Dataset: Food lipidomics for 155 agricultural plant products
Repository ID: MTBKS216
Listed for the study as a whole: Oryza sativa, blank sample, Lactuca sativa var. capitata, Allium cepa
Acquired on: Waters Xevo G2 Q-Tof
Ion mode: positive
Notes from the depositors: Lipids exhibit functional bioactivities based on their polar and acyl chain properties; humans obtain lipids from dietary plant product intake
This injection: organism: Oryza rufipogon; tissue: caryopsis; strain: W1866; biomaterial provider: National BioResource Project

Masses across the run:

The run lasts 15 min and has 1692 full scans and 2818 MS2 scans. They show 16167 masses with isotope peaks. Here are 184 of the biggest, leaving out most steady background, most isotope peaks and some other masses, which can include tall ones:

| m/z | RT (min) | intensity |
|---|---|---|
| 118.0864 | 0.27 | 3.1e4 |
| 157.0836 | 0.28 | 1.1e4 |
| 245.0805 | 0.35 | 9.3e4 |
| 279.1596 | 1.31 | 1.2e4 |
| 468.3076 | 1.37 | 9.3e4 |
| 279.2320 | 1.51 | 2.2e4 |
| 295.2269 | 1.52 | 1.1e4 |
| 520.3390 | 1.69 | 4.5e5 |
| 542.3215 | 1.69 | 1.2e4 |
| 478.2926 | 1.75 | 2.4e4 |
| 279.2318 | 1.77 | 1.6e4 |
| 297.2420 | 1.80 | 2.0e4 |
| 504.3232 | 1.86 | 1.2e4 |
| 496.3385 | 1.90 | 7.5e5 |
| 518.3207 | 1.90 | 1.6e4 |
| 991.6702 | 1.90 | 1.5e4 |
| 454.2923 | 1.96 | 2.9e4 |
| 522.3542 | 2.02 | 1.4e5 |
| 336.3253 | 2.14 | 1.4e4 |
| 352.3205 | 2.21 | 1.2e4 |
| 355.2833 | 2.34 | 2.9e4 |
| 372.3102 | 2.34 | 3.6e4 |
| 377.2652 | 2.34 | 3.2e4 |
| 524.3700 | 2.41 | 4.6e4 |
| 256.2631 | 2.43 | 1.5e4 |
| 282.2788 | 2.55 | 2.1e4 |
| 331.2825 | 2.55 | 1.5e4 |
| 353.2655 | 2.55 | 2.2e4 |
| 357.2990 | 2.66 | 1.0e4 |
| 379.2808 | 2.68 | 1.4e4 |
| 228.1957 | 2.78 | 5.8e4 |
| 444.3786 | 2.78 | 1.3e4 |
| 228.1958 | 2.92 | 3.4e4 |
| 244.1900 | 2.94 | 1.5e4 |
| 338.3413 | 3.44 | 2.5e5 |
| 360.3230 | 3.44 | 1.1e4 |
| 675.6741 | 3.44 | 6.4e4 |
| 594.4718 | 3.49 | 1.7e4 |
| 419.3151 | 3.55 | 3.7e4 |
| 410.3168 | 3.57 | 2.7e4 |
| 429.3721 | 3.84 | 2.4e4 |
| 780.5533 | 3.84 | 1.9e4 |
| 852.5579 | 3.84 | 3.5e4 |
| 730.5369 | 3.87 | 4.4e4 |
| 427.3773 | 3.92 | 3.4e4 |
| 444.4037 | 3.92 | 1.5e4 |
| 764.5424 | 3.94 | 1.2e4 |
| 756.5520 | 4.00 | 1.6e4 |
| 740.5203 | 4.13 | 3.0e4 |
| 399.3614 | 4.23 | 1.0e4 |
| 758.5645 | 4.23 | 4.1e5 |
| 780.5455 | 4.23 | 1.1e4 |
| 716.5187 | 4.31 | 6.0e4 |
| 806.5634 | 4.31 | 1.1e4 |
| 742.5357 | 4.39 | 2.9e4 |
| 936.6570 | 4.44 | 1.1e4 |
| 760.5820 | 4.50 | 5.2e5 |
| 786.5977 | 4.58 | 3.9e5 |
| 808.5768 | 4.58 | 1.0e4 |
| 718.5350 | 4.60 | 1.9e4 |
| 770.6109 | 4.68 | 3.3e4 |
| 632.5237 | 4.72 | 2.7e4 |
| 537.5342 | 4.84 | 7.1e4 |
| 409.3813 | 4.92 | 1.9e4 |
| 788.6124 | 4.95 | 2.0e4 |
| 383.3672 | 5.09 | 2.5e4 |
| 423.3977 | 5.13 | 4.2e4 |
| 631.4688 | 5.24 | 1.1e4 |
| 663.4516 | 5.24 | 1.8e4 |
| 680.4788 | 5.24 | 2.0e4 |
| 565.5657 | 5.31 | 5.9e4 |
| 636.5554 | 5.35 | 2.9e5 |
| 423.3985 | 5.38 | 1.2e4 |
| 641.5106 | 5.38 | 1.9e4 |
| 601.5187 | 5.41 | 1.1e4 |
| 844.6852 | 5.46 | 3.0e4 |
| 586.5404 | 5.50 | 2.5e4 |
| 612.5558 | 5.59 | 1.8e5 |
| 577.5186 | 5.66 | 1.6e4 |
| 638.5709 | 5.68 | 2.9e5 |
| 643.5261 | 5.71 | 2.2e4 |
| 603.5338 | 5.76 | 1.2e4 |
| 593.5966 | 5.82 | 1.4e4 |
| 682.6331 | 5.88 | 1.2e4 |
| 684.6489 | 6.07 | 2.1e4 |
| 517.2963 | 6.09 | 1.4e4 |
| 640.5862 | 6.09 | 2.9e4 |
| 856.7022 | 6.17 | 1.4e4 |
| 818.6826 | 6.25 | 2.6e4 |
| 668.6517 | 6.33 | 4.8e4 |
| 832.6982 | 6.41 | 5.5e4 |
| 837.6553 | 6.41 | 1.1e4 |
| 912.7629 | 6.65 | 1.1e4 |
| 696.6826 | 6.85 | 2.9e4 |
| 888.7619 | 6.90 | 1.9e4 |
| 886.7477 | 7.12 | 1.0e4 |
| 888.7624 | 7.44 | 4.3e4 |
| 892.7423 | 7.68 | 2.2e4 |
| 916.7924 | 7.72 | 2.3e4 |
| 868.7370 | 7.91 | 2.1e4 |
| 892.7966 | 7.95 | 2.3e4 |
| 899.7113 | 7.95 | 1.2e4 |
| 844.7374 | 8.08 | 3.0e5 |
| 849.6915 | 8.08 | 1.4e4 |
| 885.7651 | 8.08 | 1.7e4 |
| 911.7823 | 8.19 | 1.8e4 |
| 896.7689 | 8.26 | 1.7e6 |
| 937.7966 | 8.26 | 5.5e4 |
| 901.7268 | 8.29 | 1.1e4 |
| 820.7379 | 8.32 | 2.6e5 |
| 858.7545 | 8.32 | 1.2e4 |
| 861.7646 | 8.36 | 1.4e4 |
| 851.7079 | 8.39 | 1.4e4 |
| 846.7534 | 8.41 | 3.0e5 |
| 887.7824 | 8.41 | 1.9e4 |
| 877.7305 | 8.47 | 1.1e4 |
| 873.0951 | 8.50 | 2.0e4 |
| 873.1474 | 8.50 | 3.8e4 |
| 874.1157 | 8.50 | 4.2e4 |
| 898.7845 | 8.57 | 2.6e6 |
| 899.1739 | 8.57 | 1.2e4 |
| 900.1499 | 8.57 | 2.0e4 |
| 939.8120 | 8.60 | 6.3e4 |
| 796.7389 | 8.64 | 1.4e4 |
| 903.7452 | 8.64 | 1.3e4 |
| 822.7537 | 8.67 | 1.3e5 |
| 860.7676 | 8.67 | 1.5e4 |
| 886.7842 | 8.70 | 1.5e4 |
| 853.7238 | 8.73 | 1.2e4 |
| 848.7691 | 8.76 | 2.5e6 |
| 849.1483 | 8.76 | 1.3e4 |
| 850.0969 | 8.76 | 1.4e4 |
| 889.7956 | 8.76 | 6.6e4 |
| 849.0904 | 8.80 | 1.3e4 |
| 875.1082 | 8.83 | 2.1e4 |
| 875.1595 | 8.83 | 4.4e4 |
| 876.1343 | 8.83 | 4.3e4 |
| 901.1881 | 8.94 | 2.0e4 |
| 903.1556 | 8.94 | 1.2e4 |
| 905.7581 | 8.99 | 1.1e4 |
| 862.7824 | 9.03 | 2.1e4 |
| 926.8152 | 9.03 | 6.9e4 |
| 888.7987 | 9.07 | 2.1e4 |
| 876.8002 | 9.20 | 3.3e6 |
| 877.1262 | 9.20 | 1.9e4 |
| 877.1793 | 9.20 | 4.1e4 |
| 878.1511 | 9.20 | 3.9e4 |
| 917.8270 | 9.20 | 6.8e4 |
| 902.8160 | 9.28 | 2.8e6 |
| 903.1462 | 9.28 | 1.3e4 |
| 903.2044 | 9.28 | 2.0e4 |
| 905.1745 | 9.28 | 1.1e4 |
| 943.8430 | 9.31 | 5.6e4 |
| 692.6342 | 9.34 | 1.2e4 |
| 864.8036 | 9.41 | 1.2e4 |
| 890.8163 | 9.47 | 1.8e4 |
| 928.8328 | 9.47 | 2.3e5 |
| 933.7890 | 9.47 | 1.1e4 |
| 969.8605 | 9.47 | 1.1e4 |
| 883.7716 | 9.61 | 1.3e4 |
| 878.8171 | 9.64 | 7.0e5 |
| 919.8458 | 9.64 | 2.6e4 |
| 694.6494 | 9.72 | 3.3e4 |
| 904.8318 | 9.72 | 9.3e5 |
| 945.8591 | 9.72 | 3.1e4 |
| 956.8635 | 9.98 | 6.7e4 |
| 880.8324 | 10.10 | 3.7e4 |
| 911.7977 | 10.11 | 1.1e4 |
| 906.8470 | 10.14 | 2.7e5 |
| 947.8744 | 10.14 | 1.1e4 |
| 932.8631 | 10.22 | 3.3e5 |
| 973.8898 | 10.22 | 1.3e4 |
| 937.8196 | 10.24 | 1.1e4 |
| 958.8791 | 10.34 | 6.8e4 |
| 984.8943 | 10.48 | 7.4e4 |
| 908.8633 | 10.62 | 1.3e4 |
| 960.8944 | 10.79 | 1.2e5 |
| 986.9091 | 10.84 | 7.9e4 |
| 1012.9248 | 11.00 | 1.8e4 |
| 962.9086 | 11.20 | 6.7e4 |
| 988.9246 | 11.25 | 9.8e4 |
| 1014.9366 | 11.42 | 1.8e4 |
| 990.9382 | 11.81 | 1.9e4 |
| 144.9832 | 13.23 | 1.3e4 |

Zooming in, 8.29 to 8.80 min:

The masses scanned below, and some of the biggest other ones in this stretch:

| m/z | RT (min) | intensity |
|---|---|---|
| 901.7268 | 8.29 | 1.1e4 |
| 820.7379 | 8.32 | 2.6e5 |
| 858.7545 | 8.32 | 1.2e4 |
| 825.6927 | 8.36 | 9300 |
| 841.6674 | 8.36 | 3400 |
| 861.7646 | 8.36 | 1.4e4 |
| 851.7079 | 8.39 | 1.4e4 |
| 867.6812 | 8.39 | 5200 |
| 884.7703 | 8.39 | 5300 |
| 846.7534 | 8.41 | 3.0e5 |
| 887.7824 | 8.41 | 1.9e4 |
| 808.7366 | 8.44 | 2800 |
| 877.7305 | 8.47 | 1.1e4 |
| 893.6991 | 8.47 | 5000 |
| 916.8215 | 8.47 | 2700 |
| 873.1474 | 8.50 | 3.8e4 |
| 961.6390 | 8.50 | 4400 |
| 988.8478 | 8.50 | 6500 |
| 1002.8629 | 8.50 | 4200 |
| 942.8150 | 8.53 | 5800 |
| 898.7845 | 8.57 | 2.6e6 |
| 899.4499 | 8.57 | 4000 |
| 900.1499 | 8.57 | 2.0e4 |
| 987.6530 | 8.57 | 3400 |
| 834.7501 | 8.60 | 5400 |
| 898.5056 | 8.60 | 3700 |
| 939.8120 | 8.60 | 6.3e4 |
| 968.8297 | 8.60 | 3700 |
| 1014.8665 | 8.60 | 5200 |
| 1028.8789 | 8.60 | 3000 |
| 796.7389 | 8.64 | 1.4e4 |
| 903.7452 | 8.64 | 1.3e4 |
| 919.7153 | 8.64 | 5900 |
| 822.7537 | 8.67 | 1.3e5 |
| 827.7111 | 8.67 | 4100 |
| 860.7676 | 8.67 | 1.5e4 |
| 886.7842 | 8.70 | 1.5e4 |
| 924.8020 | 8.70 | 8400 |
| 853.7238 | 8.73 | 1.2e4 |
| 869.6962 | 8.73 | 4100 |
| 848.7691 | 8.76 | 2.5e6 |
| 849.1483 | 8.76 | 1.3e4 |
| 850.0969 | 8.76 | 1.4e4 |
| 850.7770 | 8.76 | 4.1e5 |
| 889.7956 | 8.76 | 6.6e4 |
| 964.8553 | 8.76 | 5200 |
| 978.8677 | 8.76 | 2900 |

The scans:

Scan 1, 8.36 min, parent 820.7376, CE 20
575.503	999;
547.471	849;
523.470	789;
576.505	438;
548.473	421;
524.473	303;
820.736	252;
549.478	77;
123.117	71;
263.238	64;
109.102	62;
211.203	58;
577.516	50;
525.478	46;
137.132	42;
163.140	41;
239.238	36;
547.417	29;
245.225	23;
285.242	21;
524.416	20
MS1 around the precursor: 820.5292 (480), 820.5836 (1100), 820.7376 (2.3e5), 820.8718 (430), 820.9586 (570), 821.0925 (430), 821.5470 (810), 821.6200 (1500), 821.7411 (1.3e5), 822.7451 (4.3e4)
Level 3: TG 48:2 | C51H94O6 | [M+NH4]+.
Peak formulas, by exact mass: 109.102 C8H13+ | 123.117 C9H15+ | 137.132 C10H17+ | 263.238 C18H31O+ | 523.470 C33H63O4+ | 547.471 C35H63O4+ | 575.503 C37H67O4+ | 577.516 C37H69O4+ | 820.736 C51H98NO6+ precursor

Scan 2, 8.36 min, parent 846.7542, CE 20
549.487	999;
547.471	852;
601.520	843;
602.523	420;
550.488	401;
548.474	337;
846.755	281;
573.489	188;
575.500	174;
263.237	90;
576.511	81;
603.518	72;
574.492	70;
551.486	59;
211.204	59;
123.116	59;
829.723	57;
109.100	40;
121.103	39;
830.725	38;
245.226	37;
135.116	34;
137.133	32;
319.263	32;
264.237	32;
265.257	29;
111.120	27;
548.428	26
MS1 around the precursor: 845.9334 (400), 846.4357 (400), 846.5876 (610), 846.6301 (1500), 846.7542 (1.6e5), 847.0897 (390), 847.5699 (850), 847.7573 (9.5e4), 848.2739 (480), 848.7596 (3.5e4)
Lipid: TG 50:3 (C53H96O6, [M+NH4]+).
Peak formulas, by exact mass: 109.100 C8H13+ | 263.237 C18H31O+ | 547.471 C35H63O4+ | 549.487 C35H65O4+ | 573.489 C37H65O4+ | 575.500 C37H67O4+ | 601.520 C39H69O4+ | 846.755 C53H100NO6+ precursor

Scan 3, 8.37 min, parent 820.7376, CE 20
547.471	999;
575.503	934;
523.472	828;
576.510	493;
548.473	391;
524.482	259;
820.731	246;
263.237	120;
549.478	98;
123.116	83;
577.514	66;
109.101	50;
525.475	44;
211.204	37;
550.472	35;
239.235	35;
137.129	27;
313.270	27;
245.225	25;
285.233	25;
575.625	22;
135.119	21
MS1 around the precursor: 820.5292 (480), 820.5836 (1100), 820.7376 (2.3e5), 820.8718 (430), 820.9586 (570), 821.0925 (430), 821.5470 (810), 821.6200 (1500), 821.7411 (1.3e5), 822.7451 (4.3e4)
[M+NH4]+ of TG 48:2, C51H94O6 (rule-based lipid annotation).
Peak formulas, by exact mass: 109.101 C8H13+ | 263.237 C18H31O+ | 523.472 C33H63O4+ | 547.471 C35H63O4+ | 575.503 C37H67O4+ | 576.510 C37H68O4+• | 820.731 C51H98NO6+ precursor

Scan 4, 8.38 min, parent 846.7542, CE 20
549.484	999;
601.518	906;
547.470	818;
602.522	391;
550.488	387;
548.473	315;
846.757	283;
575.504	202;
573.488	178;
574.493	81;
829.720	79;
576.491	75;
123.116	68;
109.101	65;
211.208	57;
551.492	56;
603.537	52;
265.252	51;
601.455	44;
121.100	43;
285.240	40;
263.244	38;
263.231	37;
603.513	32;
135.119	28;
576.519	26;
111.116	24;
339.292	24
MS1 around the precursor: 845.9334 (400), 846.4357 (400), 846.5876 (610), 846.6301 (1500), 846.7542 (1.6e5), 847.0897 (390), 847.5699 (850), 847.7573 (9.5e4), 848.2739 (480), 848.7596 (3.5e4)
triacylglycerol; TG 50:3; C53H96O6; [M+NH4]+.
Peak formulas, by exact mass: 109.101 C8H13+ | 121.100 C9H13+ | 265.252 C18H33O+ | 547.470 C35H63O4+ | 573.488 C37H65O4+ | 575.504 C37H67O4+ | 601.518 C39H69O4+ | 603.537 C39H71O4+ | 846.757 C53H100NO6+ precursor

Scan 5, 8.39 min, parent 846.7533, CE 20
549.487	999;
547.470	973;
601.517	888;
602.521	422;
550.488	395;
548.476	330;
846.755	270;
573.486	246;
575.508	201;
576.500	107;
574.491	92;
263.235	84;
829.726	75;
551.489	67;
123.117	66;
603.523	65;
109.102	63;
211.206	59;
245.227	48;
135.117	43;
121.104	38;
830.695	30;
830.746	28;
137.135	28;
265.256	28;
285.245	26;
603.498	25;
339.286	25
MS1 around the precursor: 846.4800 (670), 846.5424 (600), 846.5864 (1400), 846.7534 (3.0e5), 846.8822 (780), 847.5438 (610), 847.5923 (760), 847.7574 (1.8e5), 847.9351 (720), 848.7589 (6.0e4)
triacylglycerol; TG 50:3; C53H96O6; [M+NH4]+.
Peak formulas, by exact mass: 109.102 C8H13+ | 123.117 C9H15+ | 135.117 C10H15+ | 211.206 C14H27O+ | 245.227 C18H29+ | 547.470 C35H63O4+ | 549.487 C35H65O4+ | 573.486 C37H65O4+ | 576.500 C36H66NO4+ | 601.517 C39H69O4+ | 829.726 C53H97O6+ loss of NH3 | 846.755 C53H100NO6+ precursor

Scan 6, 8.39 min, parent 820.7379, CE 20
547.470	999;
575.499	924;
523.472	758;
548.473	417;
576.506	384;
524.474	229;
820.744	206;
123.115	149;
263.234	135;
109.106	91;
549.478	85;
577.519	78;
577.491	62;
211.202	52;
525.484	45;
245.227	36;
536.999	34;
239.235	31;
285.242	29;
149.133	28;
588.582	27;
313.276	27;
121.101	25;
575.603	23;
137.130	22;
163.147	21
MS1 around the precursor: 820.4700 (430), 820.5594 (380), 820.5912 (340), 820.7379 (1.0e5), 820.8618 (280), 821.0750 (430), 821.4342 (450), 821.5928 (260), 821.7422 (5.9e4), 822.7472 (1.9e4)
triacylglycerol; TG 48:2; C51H94O6; [M+NH4]+. Sum composition; the individual chains are not resolved.
Peak formulas, by exact mass: 523.472 C33H63O4+ | 547.470 C35H63O4+ | 577.519 C37H69O4+ | 820.744 C51H98NO6+ precursor

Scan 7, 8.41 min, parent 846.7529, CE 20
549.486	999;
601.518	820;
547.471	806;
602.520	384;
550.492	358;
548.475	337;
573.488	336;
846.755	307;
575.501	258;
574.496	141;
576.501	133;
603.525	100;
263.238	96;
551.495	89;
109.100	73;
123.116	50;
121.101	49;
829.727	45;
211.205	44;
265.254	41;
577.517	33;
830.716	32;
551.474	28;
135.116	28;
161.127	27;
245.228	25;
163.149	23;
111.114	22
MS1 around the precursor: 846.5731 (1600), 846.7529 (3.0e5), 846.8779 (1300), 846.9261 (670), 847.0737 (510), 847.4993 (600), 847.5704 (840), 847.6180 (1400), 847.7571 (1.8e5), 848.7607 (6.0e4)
Lipid: TG 50:3 (C53H96O6, [M+NH4]+).
Peak formulas, by exact mass: 121.101 C9H13+ | 123.116 C9H15+ | 211.205 C14H27O+ | 263.238 C18H31O+ | 265.254 C18H33O+ | 547.471 C35H63O4+ | 549.486 C35H65O4+ | 573.488 C37H65O4+ | 574.496 C37H66O4+• | 575.501 C37H67O4+ | 576.501 C36H66NO4+ | 601.518 C39H69O4+ | 829.727 C53H97O6+ loss of NH3 | 846.755 C53H100NO6+ precursor

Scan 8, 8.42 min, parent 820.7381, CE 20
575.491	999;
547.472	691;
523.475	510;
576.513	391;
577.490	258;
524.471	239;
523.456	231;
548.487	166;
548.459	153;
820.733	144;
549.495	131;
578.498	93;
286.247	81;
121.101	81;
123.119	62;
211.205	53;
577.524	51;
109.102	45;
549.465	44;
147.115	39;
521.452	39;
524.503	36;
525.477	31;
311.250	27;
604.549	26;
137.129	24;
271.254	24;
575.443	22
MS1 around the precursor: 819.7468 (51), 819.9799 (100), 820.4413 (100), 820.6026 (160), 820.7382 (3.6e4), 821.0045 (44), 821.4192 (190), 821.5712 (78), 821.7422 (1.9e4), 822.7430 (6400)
Ion formula C51H98NO6+; adduct and structure open. This scan alone may not settle the call. Estimated probability 0.93.
Peak formulas, by exact mass: 109.102 C8H13+ | 121.101 C9H13+ | 211.205 C14H27O+ | 547.472 C35H63O4+ | 548.487 C31H66NO6+ | 575.491 C36H65NO4+• | 576.513 C37H68O4+• | 820.733 C51H98NO6+ precursor

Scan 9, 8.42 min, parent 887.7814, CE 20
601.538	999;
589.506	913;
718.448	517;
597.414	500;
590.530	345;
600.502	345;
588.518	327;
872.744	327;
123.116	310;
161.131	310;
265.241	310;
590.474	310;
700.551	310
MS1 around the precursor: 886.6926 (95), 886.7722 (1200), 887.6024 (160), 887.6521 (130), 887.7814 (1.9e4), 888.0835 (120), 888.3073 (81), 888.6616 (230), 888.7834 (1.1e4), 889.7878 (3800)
Ion formula C55H103N2O6+; adduct and structure open. This ion alone may not settle the call.

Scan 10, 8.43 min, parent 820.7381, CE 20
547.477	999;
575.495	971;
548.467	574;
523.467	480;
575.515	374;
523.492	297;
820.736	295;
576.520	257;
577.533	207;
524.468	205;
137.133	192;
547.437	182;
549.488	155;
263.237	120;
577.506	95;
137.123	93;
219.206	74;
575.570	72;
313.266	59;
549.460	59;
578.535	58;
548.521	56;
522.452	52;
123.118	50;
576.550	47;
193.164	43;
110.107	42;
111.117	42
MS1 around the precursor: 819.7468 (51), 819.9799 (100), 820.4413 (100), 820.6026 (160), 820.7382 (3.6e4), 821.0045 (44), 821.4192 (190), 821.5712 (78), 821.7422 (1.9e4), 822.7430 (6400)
Ion formula C51H98NO6+; adduct and structure open. This scan alone may not settle the call.

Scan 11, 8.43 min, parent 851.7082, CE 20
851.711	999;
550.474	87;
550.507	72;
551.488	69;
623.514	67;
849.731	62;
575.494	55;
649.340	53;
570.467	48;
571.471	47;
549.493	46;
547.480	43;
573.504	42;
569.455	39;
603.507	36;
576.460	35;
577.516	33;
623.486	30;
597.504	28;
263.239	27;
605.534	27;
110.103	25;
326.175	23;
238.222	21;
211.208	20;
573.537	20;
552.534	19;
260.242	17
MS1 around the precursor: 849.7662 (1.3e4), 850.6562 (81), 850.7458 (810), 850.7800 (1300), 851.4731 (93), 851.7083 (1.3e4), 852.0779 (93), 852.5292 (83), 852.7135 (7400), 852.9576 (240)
Appears at about the same time as scan 2, and together they fit one molecule, C53H96O6, as [M+NH4]+ there and [M+Na]+ here. So this ion is probably C53H96NaO6+.

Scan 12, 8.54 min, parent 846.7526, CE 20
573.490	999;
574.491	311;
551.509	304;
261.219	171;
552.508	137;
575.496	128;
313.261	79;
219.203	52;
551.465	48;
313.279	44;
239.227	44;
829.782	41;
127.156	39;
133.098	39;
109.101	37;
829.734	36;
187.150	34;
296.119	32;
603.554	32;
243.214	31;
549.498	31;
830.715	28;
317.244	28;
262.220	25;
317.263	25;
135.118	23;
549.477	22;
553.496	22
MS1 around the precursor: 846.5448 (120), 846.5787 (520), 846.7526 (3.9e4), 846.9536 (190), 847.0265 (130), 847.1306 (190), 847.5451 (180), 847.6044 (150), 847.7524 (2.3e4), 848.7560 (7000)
Ion formula C53H100NO6+; adduct and structure open. This scan alone may not settle the call.

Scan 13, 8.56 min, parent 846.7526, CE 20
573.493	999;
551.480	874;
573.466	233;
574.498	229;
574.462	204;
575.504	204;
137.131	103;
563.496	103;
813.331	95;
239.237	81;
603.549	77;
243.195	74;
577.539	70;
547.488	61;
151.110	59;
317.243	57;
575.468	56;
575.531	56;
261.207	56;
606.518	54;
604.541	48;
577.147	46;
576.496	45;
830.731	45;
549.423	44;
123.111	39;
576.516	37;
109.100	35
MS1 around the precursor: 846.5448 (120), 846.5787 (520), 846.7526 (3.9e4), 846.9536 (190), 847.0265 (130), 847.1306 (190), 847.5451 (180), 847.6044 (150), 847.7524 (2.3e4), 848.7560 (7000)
Ion formula C53H100NO6+; adduct and structure open. This scan alone may not settle the call.

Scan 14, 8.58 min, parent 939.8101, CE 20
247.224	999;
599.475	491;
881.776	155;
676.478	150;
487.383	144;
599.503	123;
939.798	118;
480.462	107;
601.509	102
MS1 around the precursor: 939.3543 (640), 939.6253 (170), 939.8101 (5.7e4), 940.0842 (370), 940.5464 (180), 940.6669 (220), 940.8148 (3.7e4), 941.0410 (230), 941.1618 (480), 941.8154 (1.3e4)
Ion formula C59H107N2O6+; adduct and structure open. This ion alone may not settle the call.

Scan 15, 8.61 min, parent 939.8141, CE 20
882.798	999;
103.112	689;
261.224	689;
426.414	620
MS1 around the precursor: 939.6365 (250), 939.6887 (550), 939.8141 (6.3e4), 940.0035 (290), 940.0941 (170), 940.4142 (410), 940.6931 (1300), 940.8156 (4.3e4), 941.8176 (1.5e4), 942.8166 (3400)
Tentative composition C59H107N2O6+. This ion alone may not settle the call.

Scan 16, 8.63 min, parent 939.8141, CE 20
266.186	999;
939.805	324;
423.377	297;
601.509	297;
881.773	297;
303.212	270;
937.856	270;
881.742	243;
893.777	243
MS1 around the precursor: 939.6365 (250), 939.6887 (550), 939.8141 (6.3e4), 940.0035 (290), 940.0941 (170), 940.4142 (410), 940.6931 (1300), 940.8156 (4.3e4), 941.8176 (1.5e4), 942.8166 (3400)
Tentative composition C59H107N2O6+. This ion alone may not settle the call.

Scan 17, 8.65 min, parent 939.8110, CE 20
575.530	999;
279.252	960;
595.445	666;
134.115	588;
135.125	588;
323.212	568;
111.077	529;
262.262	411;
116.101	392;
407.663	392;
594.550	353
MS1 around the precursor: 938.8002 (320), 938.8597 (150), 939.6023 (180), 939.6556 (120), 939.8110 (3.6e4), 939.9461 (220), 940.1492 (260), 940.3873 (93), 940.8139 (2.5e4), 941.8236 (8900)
Ion formula C59H107N2O6+; adduct and structure open. This ion alone may not settle the call. Much of the strong signal is not assigned to this ion.

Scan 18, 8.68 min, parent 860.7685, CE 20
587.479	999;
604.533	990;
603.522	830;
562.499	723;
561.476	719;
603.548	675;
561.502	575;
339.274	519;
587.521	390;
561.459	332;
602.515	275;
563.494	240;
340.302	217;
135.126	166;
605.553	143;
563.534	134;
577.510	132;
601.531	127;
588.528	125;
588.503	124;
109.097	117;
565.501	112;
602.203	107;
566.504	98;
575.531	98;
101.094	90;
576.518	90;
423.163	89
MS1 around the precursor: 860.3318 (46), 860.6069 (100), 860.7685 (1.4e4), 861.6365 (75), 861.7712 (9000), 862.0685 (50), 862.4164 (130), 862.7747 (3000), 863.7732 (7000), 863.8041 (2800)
Ion formula C54H102NO6+; adduct and structure open. This scan alone may not settle the call.

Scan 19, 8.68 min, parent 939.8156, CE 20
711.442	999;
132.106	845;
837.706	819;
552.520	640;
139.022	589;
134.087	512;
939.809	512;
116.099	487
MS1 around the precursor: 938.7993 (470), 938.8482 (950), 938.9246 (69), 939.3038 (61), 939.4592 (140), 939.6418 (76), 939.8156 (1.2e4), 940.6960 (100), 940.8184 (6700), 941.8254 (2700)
Tentative composition C59H107N2O6+. This ion alone may not settle the call. Much of the strong signal is not assigned to this ion.

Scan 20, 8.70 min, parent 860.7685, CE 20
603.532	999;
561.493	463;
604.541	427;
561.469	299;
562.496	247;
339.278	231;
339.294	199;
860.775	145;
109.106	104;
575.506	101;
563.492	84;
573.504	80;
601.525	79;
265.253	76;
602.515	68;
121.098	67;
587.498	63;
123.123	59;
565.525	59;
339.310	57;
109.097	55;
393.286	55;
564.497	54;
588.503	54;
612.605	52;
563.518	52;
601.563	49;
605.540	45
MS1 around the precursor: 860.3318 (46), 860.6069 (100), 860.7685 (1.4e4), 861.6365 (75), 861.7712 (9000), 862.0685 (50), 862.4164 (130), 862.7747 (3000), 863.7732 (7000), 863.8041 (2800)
Ion formula C54H102NO6+; adduct and structure open. This scan alone may not settle the call. Estimated probability 0.96.
Peak formulas, by exact mass: 265.253 C18H33O+ | 562.496 C36H66O4+• | 564.497 C35H66NO4+ | 575.506 C37H67O4+ | 602.515 C38H68NO4+ | 603.532 C39H71O4+ | 604.541 C39H72O4+• | 860.775 C54H102NO6+ precursor

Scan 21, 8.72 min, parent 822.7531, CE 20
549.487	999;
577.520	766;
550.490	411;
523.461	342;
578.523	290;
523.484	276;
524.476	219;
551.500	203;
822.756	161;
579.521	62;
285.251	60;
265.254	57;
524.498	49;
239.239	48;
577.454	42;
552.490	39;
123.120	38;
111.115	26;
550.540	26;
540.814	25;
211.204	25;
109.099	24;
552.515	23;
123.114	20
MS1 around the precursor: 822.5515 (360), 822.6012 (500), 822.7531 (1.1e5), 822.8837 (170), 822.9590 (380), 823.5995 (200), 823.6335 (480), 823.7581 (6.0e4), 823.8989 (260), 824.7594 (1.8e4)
Ion formula C51H100NO6+; adduct and structure open. Estimated probability 0.91. Likely class: Glycerolipids. This scan alone may not settle the call.
Peak formulas, by exact mass: 265.254 C18H33O+ | 549.487 C35H65O4+ | 577.520 C37H69O4+ | 822.756 C51H100NO6+ precursor

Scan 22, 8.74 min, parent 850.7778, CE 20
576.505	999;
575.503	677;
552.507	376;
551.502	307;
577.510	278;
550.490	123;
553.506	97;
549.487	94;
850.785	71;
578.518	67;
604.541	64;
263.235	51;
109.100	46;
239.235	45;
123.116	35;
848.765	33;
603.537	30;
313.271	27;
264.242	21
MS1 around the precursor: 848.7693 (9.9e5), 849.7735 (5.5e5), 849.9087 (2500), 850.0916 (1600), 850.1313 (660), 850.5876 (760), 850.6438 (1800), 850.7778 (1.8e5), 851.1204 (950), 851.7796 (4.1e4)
Ion formula C53H102NO6+; adduct and structure open. What was isolated is the M+2 isotope of that ion.

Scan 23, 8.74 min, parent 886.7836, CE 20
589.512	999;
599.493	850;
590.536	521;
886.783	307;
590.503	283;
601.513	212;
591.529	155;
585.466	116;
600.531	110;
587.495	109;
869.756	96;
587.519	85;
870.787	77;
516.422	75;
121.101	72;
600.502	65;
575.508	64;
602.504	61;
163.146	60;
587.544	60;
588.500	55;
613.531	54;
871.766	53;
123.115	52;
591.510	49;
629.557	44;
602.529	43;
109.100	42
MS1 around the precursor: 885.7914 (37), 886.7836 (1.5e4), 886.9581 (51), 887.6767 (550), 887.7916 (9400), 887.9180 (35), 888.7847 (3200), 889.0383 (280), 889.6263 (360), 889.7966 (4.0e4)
Ion formula C56H104NO6+; adduct and structure open. This scan alone may not settle the call.

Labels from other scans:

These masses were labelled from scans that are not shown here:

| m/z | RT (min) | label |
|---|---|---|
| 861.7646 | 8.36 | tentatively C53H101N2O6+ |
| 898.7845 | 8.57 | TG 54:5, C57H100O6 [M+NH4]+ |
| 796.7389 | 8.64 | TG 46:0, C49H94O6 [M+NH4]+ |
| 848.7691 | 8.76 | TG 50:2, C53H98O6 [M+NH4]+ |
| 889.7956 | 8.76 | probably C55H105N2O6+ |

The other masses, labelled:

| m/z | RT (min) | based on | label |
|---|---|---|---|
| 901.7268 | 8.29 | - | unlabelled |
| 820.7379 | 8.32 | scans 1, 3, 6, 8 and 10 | TG 48:2, C51H94O6 [M+NH4]+ |
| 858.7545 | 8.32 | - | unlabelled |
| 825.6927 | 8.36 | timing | probably [M+Na]+ of the molecule that gives 820.7379 (TG 48:2) |
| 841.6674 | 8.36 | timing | probably [M+K]+ of the molecule that gives 820.7379 (TG 48:2) |
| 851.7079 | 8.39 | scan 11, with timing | probably [M+Na]+ of the molecule that gives 846.7534 (TG 50:3) |
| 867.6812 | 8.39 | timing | probably [M+K]+ of the molecule that gives 846.7534 (TG 50:3) |
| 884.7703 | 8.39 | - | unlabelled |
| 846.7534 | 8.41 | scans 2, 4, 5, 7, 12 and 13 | TG 50:3, C53H96O6 [M+NH4]+ |
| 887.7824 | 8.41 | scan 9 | probably C55H103N2O6+ |
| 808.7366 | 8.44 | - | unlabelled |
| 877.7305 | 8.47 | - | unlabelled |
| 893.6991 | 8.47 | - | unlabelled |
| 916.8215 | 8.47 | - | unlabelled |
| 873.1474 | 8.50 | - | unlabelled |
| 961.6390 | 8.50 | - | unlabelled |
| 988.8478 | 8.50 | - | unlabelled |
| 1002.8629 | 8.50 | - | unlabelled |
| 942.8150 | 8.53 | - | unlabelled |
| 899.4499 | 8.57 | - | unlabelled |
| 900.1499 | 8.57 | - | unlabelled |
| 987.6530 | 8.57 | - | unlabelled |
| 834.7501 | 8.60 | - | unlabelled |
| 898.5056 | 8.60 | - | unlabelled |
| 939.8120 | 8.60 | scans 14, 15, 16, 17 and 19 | probably C59H107N2O6+ |
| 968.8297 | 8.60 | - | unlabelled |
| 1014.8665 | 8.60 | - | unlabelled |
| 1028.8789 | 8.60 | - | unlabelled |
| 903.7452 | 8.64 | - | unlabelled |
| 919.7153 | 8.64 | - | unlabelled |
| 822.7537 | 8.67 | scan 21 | probably C51H100NO6+ |
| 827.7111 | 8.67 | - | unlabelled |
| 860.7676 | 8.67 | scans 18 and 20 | probably C54H102NO6+ |
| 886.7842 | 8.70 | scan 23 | probably C56H104NO6+ |
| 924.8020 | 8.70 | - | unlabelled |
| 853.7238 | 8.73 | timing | probably [M+Na]+ of the molecule that gives 848.7691 (TG 50:2) |
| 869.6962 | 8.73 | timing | probably [M+K]+ of the molecule that gives 848.7691 (TG 50:2) |
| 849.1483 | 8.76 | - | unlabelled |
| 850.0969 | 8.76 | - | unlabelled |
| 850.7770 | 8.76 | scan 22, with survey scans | probably an isotope peak of 848.7691 |
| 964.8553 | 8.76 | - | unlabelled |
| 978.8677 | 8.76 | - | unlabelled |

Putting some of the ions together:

- At 8.32 min, 3 masses probably come from one molecule, TG 48:2 (C51H94O6): 820.7379 [M+NH4]+, 825.6927 [M+Na]+ and 841.6674 [M+K]+.
- At 8.41 min, 3 masses probably come from one molecule, TG 50:3 (C53H96O6): 846.7534 [M+NH4]+, 851.7079 [M+Na]+ and 867.6812 [M+K]+.
- At 8.76 min, 3 masses probably come from one molecule, TG 50:2 (C53H98O6): 848.7691 [M+NH4]+, 853.7238 [M+Na]+ and 869.6962 [M+K]+.